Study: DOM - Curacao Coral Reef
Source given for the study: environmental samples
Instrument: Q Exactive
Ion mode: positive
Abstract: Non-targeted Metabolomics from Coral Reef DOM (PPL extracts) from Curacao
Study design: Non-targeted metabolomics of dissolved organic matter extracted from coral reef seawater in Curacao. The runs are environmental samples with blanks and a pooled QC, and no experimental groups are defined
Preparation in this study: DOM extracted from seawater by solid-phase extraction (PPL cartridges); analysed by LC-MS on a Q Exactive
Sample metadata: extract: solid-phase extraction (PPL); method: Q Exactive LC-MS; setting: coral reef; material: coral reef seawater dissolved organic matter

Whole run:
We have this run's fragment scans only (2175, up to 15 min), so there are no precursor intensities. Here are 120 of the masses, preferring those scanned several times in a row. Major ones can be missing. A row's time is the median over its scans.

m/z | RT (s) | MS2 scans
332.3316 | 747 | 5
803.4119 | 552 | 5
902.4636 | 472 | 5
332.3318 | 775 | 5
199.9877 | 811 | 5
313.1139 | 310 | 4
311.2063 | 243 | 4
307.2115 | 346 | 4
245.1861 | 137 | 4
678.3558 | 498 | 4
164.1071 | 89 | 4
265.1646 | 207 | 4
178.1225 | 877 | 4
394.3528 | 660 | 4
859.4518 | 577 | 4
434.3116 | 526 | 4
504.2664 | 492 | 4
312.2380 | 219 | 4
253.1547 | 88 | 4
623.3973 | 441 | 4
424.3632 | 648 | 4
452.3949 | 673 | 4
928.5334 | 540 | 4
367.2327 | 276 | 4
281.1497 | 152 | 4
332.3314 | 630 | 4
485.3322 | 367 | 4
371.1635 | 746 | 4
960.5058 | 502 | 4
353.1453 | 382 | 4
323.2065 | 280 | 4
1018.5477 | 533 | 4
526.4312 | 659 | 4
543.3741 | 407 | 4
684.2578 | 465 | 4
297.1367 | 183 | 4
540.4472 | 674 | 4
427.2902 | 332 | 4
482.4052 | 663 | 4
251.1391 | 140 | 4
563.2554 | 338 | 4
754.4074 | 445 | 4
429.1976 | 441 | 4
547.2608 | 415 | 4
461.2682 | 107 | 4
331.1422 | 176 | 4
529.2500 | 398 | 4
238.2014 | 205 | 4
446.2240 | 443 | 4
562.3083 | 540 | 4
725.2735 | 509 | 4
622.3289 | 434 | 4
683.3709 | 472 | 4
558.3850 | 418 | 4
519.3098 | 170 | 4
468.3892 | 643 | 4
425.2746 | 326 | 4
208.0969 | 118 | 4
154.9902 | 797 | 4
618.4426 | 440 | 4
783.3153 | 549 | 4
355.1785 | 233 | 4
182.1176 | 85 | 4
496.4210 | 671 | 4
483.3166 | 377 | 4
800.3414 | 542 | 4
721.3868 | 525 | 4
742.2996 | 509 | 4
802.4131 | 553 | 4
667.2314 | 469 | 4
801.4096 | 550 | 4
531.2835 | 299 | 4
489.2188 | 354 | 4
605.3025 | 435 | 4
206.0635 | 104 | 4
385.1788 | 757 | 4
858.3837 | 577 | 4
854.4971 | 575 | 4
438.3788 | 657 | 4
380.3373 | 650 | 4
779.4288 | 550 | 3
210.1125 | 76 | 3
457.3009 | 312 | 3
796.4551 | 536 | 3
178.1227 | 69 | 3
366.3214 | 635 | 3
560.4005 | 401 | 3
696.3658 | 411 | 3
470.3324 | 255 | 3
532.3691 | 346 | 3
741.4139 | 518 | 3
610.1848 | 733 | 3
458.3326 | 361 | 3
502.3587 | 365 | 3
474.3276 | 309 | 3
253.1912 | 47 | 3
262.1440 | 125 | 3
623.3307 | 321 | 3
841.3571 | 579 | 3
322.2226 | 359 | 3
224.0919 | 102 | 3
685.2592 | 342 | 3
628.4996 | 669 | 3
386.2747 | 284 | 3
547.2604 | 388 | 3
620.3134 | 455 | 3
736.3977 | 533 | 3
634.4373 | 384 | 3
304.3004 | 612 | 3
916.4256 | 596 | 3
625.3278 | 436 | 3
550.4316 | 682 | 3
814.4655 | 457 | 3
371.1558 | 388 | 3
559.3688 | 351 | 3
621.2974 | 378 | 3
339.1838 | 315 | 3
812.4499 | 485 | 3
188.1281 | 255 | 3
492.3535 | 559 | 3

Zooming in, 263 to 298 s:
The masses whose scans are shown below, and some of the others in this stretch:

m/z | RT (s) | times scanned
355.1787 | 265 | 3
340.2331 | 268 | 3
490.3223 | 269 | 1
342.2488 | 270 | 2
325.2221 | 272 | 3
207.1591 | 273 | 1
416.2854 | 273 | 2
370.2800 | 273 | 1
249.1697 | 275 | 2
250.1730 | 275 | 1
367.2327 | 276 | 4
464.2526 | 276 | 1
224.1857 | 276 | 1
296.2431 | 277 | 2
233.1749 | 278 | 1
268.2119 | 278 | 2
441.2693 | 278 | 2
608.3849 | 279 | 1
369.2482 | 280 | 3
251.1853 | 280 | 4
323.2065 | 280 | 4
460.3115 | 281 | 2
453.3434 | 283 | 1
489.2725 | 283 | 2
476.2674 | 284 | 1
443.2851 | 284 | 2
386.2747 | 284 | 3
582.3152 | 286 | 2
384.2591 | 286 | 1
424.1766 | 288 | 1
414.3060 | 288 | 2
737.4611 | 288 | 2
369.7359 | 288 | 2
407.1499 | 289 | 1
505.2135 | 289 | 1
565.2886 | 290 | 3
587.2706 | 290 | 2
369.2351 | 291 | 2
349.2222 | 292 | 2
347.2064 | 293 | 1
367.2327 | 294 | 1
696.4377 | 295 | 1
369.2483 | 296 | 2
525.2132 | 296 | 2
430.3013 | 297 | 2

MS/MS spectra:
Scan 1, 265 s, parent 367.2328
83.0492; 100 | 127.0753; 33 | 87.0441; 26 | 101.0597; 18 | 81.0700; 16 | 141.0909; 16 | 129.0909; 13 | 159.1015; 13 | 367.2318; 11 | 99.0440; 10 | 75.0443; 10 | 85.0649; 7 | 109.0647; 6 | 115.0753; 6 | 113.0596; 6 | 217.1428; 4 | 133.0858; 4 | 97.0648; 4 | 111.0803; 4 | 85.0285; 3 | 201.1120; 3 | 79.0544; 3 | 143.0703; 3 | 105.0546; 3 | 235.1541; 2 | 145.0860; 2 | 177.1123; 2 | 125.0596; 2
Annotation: Likely formula C17H34O8 ([M+H]+, ion C17H35O8+). Confidence 0.82.
Fragment ions:
  75.0443 C3H7O2+
  81.0700 C6H9+
  83.0492 C5H7O+
  85.0649 C5H9O+
  87.0441 C4H7O2+
  99.0440 C5H7O2+
  101.0597 C5H9O2+
  109.0647 C7H9O+
  113.0596 C6H9O2+
  115.0753 C6H11O2+
  127.0753 C7H11O2+
  129.0909 C7H13O2+
  133.0858 C6H13O3+
  141.0909 C8H13O2+
  159.1015 C8H15O3+
  217.1428 C11H21O4+ (C6H14O4 lost)
  367.2318 C17H35O8+ (precursor)

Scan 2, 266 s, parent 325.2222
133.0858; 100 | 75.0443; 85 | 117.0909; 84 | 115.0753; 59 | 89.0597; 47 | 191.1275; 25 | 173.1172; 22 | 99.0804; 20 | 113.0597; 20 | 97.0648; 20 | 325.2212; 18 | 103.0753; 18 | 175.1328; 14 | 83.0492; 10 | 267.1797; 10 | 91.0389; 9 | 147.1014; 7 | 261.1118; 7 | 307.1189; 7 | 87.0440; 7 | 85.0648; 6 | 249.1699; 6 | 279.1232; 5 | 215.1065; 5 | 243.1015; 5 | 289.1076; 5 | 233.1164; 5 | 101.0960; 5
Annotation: Likely formula C15H32O7 ([M+H]+, ion C15H33O7+). Confidence 0.97.
Possible structures for C15H32O7 [M+H]+ (probability):
  CC(CO)OCC(C)OCC(C)OCC(C)OCC(O)CO (in silico): 6%
  CC(O)COC(C)COC(C)COC(C)COCC(O)CO (in silico): 6%
  other: 88%
Fragment ions:
  75.0443 C3H7O2+
  83.0492 C5H7O+
  85.0648 C5H9O+
  87.0440 C4H7O2+
  89.0597 C4H9O2+
  91.0389 C3H7O3+
  97.0648 C6H9O+
  99.0804 C6H11O+
  101.0960 C6H13O+
  103.0753 C5H11O2+
  113.0597 C6H9O2+
  115.0753 C6H11O2+
  117.0909 C6H13O2+
  133.0858 C6H13O3+ (C9H20O4 lost)
  147.1014 C7H15O3+ (C8H18O4 lost)
  173.1172 C9H17O3+
  175.1328 C9H19O3+ (C6H14O4 lost)
  191.1275 C9H19O4+ (C6H14O3 lost)
  249.1699 C12H25O5+ (C3H8O2 lost)
  267.1797 C12H27O6+ (C3H6O lost)
  325.2212 C15H33O7+ (precursor)

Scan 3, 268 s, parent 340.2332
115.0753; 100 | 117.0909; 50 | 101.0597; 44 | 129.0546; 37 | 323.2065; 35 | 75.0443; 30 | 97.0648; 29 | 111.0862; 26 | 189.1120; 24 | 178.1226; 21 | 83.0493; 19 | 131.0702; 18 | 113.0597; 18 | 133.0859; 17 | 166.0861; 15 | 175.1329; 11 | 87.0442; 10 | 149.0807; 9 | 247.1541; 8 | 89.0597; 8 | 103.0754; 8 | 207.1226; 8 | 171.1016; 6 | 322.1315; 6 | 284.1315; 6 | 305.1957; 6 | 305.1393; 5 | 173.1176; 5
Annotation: Composition C15H34NO7+; not identified further. Confidence 0.99.
Fragment ions:
  75.0443 C3H7O2+
  83.0493 C5H7O+
  87.0442 C4H7O2+
  89.0597 C4H9O2+
  97.0648 C6H9O+
  101.0597 C5H9O2+
  103.0754 C5H11O2+
  113.0597 C6H9O2+
  115.0753 C6H11O2+
  117.0909 C6H13O2+
  129.0546 C6H9O3+
  131.0702 C6H11O3+
  133.0859 C6H13O3+
  149.0807 C6H13O4+ (C9H21NO3 lost)
  166.0861 C9H12NO2+
  171.1016 C9H15O3+
  173.1176 C9H17O3+
  175.1329 C9H19O3+ (C6H15NO4 lost)
  178.1226 C11H16NO+
  207.1226 C9H19O5+ (C6H15NO2 lost)
  247.1541 C12H23O5+
  305.1957 C15H29O6+ (H2O + NH3 lost)
  323.2065 C15H31O7+ (NH3 lost)

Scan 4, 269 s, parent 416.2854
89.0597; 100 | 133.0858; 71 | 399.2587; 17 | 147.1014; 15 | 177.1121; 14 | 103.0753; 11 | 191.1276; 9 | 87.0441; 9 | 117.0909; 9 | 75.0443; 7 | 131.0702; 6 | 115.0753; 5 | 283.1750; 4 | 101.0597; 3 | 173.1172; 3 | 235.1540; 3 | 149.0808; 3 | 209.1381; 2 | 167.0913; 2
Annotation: Likely formula C18H38O9 ([M+NH4]+, ion C18H42NO9+). Confidence 0.96. Likely class: Organooxygen compounds.
Possible structures for C18H38O9 [M+NH4]+ (probability):
  CC(O)COC(C)COCCOCCOCCOCCOCCOCCO (in silico): 13%
  COCCOCCOCCOCCOCCOCCOCCOCCCO: 5%
  COCCOCCOCCOCCOCCOCCOCCOCCOC: 5%
  CC(CO)OCC(C)OCCOCCOCCOCCOCCOCCO (in silico): 3%
  other: 74%
Fragment ions:
  75.0443 C3H7O2+
  87.0441 C4H7O2+
  89.0597 C4H9O2+
  103.0753 C5H11O2+
  115.0753 C6H11O2+
  117.0909 C6H13O2+
  131.0702 C6H11O3+
  133.0858 C6H13O3+
  147.1014 C7H15O3+
  177.1121 C8H17O4+
  191.1276 C9H19O4+
  399.2587 C18H39O9+ (NH3 lost)

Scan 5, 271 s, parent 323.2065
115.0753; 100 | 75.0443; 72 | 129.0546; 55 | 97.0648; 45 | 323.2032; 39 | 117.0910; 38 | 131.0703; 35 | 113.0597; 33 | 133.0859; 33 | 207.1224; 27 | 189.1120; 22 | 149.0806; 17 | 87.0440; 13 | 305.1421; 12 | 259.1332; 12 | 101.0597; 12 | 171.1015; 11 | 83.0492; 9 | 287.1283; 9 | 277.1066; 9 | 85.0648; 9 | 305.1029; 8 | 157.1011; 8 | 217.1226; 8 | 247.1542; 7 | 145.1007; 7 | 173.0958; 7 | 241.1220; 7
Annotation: Best ion formula, uncertain: C15H31O7+. Confidence 0.56.
Fragment ions:
  75.0443 C3H7O2+
  83.0492 C5H7O+
  85.0648 C5H9O+
  87.0440 C4H7O2+
  97.0648 C6H9O+
  101.0597 C5H9O2+
  113.0597 C6H9O2+
  115.0753 C6H11O2+
  117.0910 C6H13O2+
  129.0546 C6H9O3+
  131.0703 C6H11O3+ (C9H20O4 lost)
  133.0859 C6H13O3+ (C9H18O4 lost)
  145.1007 C11H13+
  149.0806 C6H13O4+ (C9H18O3 lost)
  157.1011 C12H13+
  171.1015 C9H15O3+
  173.0958 C12H13O+
  189.1120 C9H17O4+ (C6H14O3 lost)
  207.1224 C9H19O5+ (C6H12O2 lost)
  247.1542 C12H23O5+ (C3H8O2 lost)
  323.2032 C15H31O7+ (precursor)

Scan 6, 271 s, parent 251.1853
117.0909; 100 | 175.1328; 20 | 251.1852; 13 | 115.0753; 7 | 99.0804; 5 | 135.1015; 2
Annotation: Composition C12H27O5+; not identified further. Confidence 1.00. Likely class: Organooxygen compounds.
Fragment ions:
  99.0804 C6H11O+
  115.0753 C6H11O2+
  117.0909 C6H13O2+ (C6H14O3 lost)
  175.1328 C9H19O3+ (C3H8O2 lost)
  251.1852 C12H27O5+ (precursor)

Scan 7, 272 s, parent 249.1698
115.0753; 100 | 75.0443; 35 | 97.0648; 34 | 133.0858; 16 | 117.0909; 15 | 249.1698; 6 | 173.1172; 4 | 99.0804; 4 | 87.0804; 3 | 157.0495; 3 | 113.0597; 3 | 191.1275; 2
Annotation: Composition C12H25O5+; not identified further. Confidence 1.00.
Fragment ions:
  75.0443 C3H7O2+ (C9H18O3 lost)
  97.0648 C6H9O+
  115.0753 C6H11O2+ (C6H14O3 lost)
  117.0909 C6H13O2+ (C6H12O3 lost)
  133.0858 C6H13O3+ (C6H12O2 lost)
  173.1172 C9H17O3+ (C3H8O2 lost)
  249.1698 C12H25O5+ (precursor)

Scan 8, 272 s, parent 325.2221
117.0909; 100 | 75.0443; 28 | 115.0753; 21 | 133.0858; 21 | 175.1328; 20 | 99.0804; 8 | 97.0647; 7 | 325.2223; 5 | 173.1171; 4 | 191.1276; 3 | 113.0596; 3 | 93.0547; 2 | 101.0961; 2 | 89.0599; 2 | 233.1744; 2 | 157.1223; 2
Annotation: Likely formula C15H32O7 ([M+H]+, ion C15H33O7+). Confidence 0.99.
Possible structures for C15H32O7 [M+H]+ (probability):
  CC(CO)OCC(C)OCC(C)OCC(C)OCC(O)CO (in silico): 6%
  CC(O)COC(C)COC(C)COC(C)COCC(O)CO (in silico): 6%
  other: 88%
Fragment ions:
  75.0443 C3H7O2+
  97.0647 C6H9O+
  99.0804 C6H11O+
  115.0753 C6H11O2+
  117.0909 C6H13O2+
  133.0858 C6H13O3+ (C9H20O4 lost)
  175.1328 C9H19O3+ (C6H14O4 lost)
  325.2223 C15H33O7+ (precursor)

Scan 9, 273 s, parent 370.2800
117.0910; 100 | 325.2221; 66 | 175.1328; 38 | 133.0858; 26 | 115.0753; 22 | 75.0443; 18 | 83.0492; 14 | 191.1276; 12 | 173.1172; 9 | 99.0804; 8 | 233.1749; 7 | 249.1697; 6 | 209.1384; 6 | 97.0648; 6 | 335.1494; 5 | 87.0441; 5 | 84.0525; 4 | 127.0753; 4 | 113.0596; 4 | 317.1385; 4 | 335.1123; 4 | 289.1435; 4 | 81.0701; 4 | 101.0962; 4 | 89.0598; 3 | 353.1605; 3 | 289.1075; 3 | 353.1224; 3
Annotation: Likely formula C17H36O7 ([M+NH4]+, ion C17H40NO7+). Confidence 0.92.
Fragment ions:
  75.0443 C3H7O2+
  83.0492 C5H7O+
  87.0441 C4H7O2+
  97.0648 C6H9O+
  99.0804 C6H11O+
  113.0596 C6H9O2+
  115.0753 C6H11O2+
  117.0910 C6H13O2+
  127.0753 C7H11O2+
  133.0858 C6H13O3+
  173.1172 C9H17O3+
  175.1328 C9H19O3+
  191.1276 C9H19O4+
  209.1384 C9H21O5+ (C8H19NO2 lost)
  325.2221 C15H33O7+ (C2H7N lost)

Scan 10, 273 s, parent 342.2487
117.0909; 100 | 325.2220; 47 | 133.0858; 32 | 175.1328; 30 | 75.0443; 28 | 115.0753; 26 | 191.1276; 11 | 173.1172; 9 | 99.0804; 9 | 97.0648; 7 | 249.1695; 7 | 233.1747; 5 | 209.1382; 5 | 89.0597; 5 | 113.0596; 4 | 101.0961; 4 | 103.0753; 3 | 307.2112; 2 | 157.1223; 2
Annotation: Comes out with scan 2, and together they fit one molecule, C15H32O7, as [M+H]+ there and [M+NH4]+ here. That would make the ion C15H36NO7+.
Fragment ions:
  75.0443 C3H7O2+
  89.0597 C4H9O2+
  97.0648 C6H9O+
  99.0804 C6H11O+
  113.0596 C6H9O2+
  115.0753 C6H11O2+
  117.0909 C6H13O2+
  133.0858 C6H13O3+
  173.1172 C9H17O3+
  175.1328 C9H19O3+
  209.1382 C9H21O5+ (C6H15NO2 lost)
  233.1747 C12H25O4+
  249.1695 C12H25O5+
  325.2220 C15H33O7+ (NH3 lost)

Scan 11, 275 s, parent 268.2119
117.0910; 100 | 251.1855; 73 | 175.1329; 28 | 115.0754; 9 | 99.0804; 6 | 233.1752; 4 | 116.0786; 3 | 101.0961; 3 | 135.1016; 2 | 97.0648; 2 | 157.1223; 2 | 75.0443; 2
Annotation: Likely formula C12H26O5 ([M+NH4]+, ion C12H30NO5+). Confidence 0.99. Likely class: Organooxygen compounds.
Possible structures for C12H26O5 [M+NH4]+ (probability):
  3-[3-[3-(3-hydroxypropoxy)propoxy]propoxy]propan-1-ol, OCCCOCCCOCCCOCCCO: 22%
  CC(O)COCC(C)OC(C)COCC(C)O: 10%
  CC(O)COC(C)COCC(C)OCC(C)O: 3%
  other: 65%
Fragment ions:
  99.0804 C6H11O+
  115.0754 C6H11O2+
  117.0910 C6H13O2+
  175.1329 C9H19O3+
  251.1855 C12H27O5+ (NH3 lost)

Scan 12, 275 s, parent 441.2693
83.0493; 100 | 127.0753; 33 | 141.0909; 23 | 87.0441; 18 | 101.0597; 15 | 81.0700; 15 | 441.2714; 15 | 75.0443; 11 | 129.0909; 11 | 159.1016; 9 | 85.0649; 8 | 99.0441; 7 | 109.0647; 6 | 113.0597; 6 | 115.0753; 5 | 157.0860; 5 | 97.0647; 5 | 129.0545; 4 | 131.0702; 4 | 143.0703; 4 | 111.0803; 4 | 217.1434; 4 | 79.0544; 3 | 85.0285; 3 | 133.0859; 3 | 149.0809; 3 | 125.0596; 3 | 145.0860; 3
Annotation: Likely formula C20H40O10 ([M+H]+, ion C20H41O10+). Confidence 0.88.
Fragment ions:
  75.0443 C3H7O2+
  81.0700 C6H9+
  83.0493 C5H7O+
  85.0649 C5H9O+
  87.0441 C4H7O2+
  97.0647 C6H9O+
  99.0441 C5H7O2+
  101.0597 C5H9O2+
  109.0647 C7H9O+
  113.0597 C6H9O2+
  115.0753 C6H11O2+
  127.0753 C7H11O2+
  129.0545 C6H9O3+
  129.0909 C7H13O2+
  131.0702 C6H11O3+
  141.0909 C8H13O2+
  157.0860 C8H13O3+
  159.1016 C8H15O3+
  441.2714 C20H41O10+ (precursor)

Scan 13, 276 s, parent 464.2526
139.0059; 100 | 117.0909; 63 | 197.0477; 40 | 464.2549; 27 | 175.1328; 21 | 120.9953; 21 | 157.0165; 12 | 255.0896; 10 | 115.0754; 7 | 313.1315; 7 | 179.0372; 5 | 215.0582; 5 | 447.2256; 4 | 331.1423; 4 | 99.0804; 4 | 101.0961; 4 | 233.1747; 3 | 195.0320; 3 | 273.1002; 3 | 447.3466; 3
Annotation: Likely formula C18H38O10S ([M+NH4]+, ion C18H42NO10S+). Confidence 0.95.
Fragment ions:
  115.0754 C6H11O2+
  117.0909 C6H13O2+
  120.9953 C3H5O3S+
  139.0059 C3H7O4S+
  157.0165 C3H9O5S+
  175.1328 C9H19O3+
  179.0372 C6H11O4S+
  197.0477 C6H13O5S+
  215.0582 C6H15O6S+
  255.0896 C9H19O6S+
  331.1423 C12H27O8S+ (C6H15NO2 lost)
  447.2256 C18H39O10S+ (NH3 lost)
  464.2549 C18H42NO10S+ (precursor)

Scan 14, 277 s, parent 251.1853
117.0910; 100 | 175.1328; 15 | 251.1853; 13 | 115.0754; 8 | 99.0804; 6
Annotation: Composition C12H27O5+; not identified further. Confidence 1.00.
Fragment ions:
  99.0804 C6H11O+
  115.0754 C6H11O2+
  117.0910 C6H13O2+ (C6H14O3 lost)
  175.1328 C9H19O3+ (C3H8O2 lost)
  251.1853 C12H27O5+ (precursor)

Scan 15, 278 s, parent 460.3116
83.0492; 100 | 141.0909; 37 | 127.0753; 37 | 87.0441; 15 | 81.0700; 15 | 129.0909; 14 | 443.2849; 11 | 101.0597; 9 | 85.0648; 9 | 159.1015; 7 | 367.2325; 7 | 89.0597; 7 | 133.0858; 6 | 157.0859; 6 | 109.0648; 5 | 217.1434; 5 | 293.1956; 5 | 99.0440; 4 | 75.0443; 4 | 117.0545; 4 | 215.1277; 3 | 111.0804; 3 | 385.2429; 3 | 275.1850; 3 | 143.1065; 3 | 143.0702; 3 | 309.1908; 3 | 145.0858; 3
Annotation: Likely formula C20H42O10 ([M+NH4]+, ion C20H46NO10+). Confidence 0.91.
Possible structures for C20H42O10 [M+NH4]+ (probability):
  CC(O)COCC(COCCOCCOCCO)(COCC(C)O)COCC(C)O (in silico): 10%
  1,2,3,4,5-pentakis(2-methoxyethoxy)pentane, COCCOCC(OCCOC)C(OCCOC)C(COCCOC)OCCOC: 4%
  other: 86%
Fragment ions:
  75.0443 C3H7O2+
  81.0700 C6H9+
  83.0492 C5H7O+
  85.0648 C5H9O+
  87.0441 C4H7O2+
  89.0597 C4H9O2+
  99.0440 C5H7O2+
  101.0597 C5H9O2+
  109.0648 C7H9O+
  127.0753 C7H11O2+
  129.0909 C7H13O2+
  133.0858 C6H13O3+
  141.0909 C8H13O2+
  157.0859 C8H13O3+
  159.1015 C8H15O3+
  217.1434 C11H21O4+
  367.2325 C17H35O8+
  443.2849 C20H43O10+ (NH3 lost)

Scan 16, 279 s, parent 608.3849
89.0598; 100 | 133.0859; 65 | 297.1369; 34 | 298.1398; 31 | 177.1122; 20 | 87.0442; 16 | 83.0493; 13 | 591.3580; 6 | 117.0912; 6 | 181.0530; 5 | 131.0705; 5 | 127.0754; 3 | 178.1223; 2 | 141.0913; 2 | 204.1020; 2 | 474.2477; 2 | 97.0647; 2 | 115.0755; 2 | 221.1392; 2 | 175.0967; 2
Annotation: Composition C26H58NO14+; not identified further. Confidence 0.99. Likely class: Organooxygen compounds.
Fragment ions:
  83.0493 C5H7O+
  87.0442 C4H7O2+
  89.0598 C4H9O2+
  117.0912 C6H13O2+
  131.0705 C6H11O3+
  133.0859 C6H13O3+
  177.1122 C8H17O4+
  297.1369 C18H19NO3+•
  298.1398 C15H22O6+•
  591.3580 C26H55O14+ (NH3 lost)

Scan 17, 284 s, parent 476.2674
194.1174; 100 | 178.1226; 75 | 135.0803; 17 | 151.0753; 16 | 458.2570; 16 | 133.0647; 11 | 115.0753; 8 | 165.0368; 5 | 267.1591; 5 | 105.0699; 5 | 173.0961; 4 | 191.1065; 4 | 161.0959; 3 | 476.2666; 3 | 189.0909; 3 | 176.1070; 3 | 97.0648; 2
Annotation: Formula C23H41NO7S ([M+H]+), rings plus double bonds: 4. No structure assigned.
Fragment ions:
  105.0699 C8H9+
  115.0753 C6H11O2+
  133.0647 C9H9O+
  135.0803 C9H11O+
  151.0753 C9H11O2+
  165.0368 C9H9OS+
  178.1226 C11H16NO+
  194.1174 C11H16NO2+
  267.1591 C15H23O4+
  458.2570 C23H40NO6S+ (H2O lost)
  476.2666 C23H42NO7S+ (precursor)

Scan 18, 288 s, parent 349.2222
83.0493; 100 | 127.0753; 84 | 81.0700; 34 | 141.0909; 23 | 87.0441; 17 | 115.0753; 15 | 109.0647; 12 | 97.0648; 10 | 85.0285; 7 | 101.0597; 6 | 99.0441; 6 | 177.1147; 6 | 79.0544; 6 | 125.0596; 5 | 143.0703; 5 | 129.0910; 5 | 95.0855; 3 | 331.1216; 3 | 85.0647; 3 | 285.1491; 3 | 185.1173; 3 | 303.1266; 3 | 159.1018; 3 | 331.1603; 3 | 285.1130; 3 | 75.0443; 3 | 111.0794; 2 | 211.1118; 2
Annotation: Composition C17H33O7+; not identified further. Confidence 0.91.
Fragment ions:
  79.0544 C6H7+
  81.0700 C6H9+
  83.0493 C5H7O+
  85.0285 C4H5O2+
  87.0441 C4H7O2+
  97.0648 C6H9O+
  99.0441 C5H7O2+
  101.0597 C5H9O2+
  109.0647 C7H9O+
  115.0753 C6H11O2+
  125.0596 C7H9O2+
  127.0753 C7H11O2+
  129.0910 C7H13O2+
  141.0909 C8H13O2+
  143.0703 C7H11O3+

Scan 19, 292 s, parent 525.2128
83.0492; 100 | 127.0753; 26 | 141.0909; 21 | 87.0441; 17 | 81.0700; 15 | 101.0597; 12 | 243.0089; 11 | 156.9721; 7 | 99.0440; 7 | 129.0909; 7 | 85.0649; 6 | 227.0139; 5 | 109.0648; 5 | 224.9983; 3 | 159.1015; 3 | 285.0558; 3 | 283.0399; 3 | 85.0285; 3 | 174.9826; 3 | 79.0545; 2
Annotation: Small ions: 141.0909 C8H13O2+, 129.0909 C7H13O2+, 127.0753 C7H11O2+, 109.0648 C7H9O+, 101.0597 C5H9O2+, 99.0440 C5H7O2+, 87.0441 C4H7O2+, 85.0649 C5H9O+, 83.0492 C5H7O+, 81.0700 C6H9+.

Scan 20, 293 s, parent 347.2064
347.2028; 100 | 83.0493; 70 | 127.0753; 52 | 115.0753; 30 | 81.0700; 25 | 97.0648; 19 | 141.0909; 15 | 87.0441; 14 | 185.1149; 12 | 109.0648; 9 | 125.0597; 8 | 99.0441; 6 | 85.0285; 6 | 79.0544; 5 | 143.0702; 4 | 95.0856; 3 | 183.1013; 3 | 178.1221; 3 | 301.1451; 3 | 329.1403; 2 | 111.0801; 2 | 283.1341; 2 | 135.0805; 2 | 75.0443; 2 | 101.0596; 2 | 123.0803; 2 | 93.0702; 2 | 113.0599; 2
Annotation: Ranked ion formulas (unconfirmed): C17H31O7+, score 0.78. Top candidate: [M+H]+ of C17H30O7. Assuming C17H31O7+: fragment formulas: 183.1013 C10H15O3+, 143.0702 C7H11O3+, 141.0909 C8H13O2+, 127.0753 C7H11O2+, 125.0597 C7H9O2+, 115.0753 C6H11O2+, 109.0648 C7H9O+, 99.0441 C5H7O2+, 97.0648 C6H9O+, 95.0856 C7H11+, 87.0441 C4H7O2+, 85.0285 C4H5O2+, 83.0493 C5H7O+, 81.0700 C6H9+, 79.0544 C6H7+.

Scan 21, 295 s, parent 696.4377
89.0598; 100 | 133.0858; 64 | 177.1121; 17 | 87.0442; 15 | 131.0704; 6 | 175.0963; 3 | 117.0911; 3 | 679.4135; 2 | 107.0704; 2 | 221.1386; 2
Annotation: [M+NH4]+ of C30H62O16, probably HO-PEG15-OH, OCCOCCOCCOCCOCCOCCOCCOCCOCCOCCOCCOCCOCCOCCOCCO. Confidence 0.89. Likely class: Organooxygen compounds.
Possible structures for C30H62O16 [M+NH4]+ (probability):
  HO-PEG15-OH, OCCOCCOCCOCCOCCOCCOCCOCCOCCOCCOCCOCCOCCOCCOCCO: 89%
  other: 11%
Fragment ions:
  87.0442 C4H7O2+
  89.0598 C4H9O2+
  131.0704 C6H11O3+
  133.0858 C6H13O3+
  177.1121 C8H17O4+

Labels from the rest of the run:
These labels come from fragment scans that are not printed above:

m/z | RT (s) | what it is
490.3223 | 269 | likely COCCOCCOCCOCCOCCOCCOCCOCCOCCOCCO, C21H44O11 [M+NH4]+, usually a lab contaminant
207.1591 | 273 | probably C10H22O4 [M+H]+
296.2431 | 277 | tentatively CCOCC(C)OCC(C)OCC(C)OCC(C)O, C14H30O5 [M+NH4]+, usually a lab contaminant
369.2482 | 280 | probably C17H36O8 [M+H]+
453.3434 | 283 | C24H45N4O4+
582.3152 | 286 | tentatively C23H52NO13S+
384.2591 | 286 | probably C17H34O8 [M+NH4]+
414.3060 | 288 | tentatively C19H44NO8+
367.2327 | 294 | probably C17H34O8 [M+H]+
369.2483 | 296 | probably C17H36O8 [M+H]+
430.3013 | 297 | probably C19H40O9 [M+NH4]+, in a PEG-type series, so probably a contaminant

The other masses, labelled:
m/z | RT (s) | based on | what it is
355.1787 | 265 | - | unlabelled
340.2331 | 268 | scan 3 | C15H34NO7+
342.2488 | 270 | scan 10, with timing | probably [M+NH4]+ of the molecule that gives 325.2221 (C15H32O7)
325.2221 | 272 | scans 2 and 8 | probably C15H32O7 [M+H]+
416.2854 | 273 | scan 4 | probably C18H38O9 [M+NH4]+, in a PEG-type series, so probably a contaminant
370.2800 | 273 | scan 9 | probably C17H36O7 [M+NH4]+
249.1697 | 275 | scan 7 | C12H25O5+
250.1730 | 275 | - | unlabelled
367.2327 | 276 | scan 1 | probably C17H34O8 [M+H]+
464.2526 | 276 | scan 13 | probably C18H38O10S [M+NH4]+
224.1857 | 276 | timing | probably [M+NH4]+ of the molecule that gives 207.1591 (C10H22O4)
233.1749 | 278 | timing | probably [M+H-H2O]+ of the molecule that gives 268.2119 (C12H26O5)
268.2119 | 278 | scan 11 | probably C12H26O5 [M+NH4]+
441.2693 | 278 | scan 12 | probably C20H40O10 [M+H]+
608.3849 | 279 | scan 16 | C26H58NO14+
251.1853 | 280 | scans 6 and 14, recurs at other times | C12H27O5+ (perhaps background, or a peak's tail)
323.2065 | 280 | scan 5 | tentatively C15H31O7+
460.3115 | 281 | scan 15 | probably C20H42O10 [M+NH4]+, in a PEG-type series, so probably a contaminant
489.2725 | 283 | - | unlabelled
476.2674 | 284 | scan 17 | probably C23H41NO7S [M+H]+
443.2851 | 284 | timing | probably [M+H]+ of the molecule that gives 460.3115 (C20H42O10), in a PEG-type series, so probably a contaminant
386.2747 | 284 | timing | probably [M+NH4]+ of the molecule that gives 369.2482 (C17H36O8)
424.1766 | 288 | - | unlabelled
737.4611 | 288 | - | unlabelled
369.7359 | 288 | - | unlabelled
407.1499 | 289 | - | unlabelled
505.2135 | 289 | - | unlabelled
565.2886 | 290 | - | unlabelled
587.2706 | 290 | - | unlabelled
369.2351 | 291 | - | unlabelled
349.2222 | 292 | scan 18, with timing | probably [M+H-H2O]+ of the molecule that gives 367.2327 (C17H34O8)
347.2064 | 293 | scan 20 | unlabelled
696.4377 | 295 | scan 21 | likely HO-PEG15-OH, C30H62O16 [M+NH4]+, usually a lab contaminant
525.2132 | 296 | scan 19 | unlabelled

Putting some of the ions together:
- At 272 s, 2 masses probably come from one molecule, C15H32O7: 325.2221 [M+H]+ and 342.2488 [M+NH4]+.
- At 273 s, 2 masses probably come from one molecule, C10H22O4: 207.1591 [M+H]+ and 224.1857 [M+NH4]+.
- At 278 s, 2 masses probably come from one molecule, C12H26O5: 268.2119 [M+NH4]+ and 233.1749 [M+H-H2O]+.
- At 280 s, 2 masses probably come from one molecule, C17H36O8: 369.2482 [M+H]+ and 386.2747 [M+NH4]+.
- At 281 s, 2 masses probably come from one molecule, C20H42O10, in a PEG-type series, so probably a contaminant: 460.3115 [M+NH4]+ and 443.2851 [M+H]+.
- At 294 s, 2 masses probably come from one molecule, C17H34O8: 367.2327 [M+H]+ and 349.2222 [M+H-H2O]+.